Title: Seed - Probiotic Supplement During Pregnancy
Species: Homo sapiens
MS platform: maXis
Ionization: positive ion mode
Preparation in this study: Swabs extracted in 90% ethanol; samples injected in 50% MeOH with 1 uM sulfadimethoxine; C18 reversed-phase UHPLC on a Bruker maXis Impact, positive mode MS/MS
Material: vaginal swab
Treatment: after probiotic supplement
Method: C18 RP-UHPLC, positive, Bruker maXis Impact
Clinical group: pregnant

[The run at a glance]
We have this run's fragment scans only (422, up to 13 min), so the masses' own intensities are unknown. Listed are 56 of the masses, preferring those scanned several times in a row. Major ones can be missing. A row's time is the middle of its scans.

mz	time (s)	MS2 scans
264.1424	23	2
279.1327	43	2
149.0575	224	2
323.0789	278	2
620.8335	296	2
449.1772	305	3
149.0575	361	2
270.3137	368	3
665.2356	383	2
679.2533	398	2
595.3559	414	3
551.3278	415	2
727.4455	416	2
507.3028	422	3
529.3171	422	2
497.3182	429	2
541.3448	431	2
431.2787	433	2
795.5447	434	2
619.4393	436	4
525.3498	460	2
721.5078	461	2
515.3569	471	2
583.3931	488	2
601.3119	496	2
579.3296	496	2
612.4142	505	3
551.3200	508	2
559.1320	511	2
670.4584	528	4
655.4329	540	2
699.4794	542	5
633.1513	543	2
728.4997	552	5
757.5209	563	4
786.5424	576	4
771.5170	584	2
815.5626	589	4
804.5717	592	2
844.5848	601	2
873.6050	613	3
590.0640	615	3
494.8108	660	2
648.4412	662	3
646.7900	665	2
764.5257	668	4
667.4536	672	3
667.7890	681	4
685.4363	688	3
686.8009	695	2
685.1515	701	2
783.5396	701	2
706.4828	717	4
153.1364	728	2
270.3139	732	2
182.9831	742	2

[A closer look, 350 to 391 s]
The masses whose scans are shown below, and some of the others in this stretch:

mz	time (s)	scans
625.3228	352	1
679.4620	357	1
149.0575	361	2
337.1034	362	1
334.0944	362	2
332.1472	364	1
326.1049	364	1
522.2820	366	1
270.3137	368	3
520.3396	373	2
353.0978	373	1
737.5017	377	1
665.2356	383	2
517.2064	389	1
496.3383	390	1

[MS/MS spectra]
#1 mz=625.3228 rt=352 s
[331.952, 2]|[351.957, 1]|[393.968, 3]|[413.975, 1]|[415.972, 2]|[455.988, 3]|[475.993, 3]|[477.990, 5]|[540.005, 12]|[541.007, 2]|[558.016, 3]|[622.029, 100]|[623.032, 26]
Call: Ion formula C30H50NaO12+; adduct and structure open. This ion alone may not settle the call. Much of the strong signal is not assigned to this ion.

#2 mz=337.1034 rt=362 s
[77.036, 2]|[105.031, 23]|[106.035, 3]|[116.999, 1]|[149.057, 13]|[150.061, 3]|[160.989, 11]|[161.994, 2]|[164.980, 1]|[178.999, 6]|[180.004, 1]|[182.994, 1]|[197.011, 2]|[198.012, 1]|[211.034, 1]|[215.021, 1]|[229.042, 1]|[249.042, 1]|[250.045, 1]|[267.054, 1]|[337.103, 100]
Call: Likely Diethylene glycol dibenzoate, O=C(OCCOCCOC(=O)c1ccccc1)c1ccccc1 (C18H18O5, [M+Na]+).
Possible structures for C18H18O5 [M+Na]+ (probability): Diethylene glycol dibenzoate, O=C(OCCOCCOC(=O)c1ccccc1)c1ccccc1 (0.86) | other (0.14)
Peak assignments: 337.103 C18H18NaO5+ (precursor) | 149.057 C7H10NaO2+ | 105.031 C5H6NaO+

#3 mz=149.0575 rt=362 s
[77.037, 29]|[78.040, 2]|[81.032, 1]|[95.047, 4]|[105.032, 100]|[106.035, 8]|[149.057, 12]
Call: Tentative composition C7H10NaO2+. May be an in-source fragment.
Peak assignments: 149.057 C7H10NaO2+ (precursor) | 105.032 C5H6NaO+ loss of C2H4O

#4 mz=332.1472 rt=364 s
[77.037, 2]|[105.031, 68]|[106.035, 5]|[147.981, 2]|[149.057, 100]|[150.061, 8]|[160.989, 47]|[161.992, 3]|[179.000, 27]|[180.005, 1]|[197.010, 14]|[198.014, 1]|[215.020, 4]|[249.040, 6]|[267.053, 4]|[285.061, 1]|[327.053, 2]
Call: Elutes with scan 2, and together they fit one molecule, C18H18O5, as [M+Na]+ there and [M+NH4]+ here. That would make the ion C18H22NO5+.

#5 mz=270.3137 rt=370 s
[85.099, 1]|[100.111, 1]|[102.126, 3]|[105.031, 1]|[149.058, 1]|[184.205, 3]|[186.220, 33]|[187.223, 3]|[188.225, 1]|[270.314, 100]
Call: Tentative composition C18H40N+. This scan alone may not settle the call.

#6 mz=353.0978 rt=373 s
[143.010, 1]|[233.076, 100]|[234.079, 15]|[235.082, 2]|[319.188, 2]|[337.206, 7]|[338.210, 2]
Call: Tentative composition C18H18NaO6+. This scan alone may not settle the call. Much of the strong signal is not assigned to this ion.

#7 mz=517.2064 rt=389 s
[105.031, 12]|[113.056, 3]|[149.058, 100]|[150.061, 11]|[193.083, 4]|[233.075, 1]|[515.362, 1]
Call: Tentative composition C27H33O10+. This scan alone may not settle the call. Much of the strong signal is not assigned to this ion.

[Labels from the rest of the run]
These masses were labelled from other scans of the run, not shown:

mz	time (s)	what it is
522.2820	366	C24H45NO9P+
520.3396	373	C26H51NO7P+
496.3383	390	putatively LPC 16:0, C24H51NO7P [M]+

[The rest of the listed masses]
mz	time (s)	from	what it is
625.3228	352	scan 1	probably C30H50NaO12+ (the spectrum may be mixed)
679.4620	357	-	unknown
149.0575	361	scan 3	tentatively C7H10NaO2+
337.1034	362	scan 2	likely Diethylene glycol dibenzoate, C18H18O5 [M+Na]+, usually a lab contaminant
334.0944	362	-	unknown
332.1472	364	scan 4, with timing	probably [M+NH4]+ of the molecule that gives 337.1034 (likely Diethylene glycol dibenzoate), usually a lab contaminant
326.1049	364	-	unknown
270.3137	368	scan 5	tentatively C18H40N+
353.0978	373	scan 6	tentatively C18H18NaO6+ (the spectrum may be mixed)
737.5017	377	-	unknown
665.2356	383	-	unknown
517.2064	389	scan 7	tentatively C27H33O10+ (the spectrum may be mixed)

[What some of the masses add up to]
- At 362 s, 2 masses probably come from one molecule, likely Diethylene glycol dibenzoate (C18H18O5), usually a lab contaminant: 337.1034 [M+Na]+ and 332.1472 [M+NH4]+.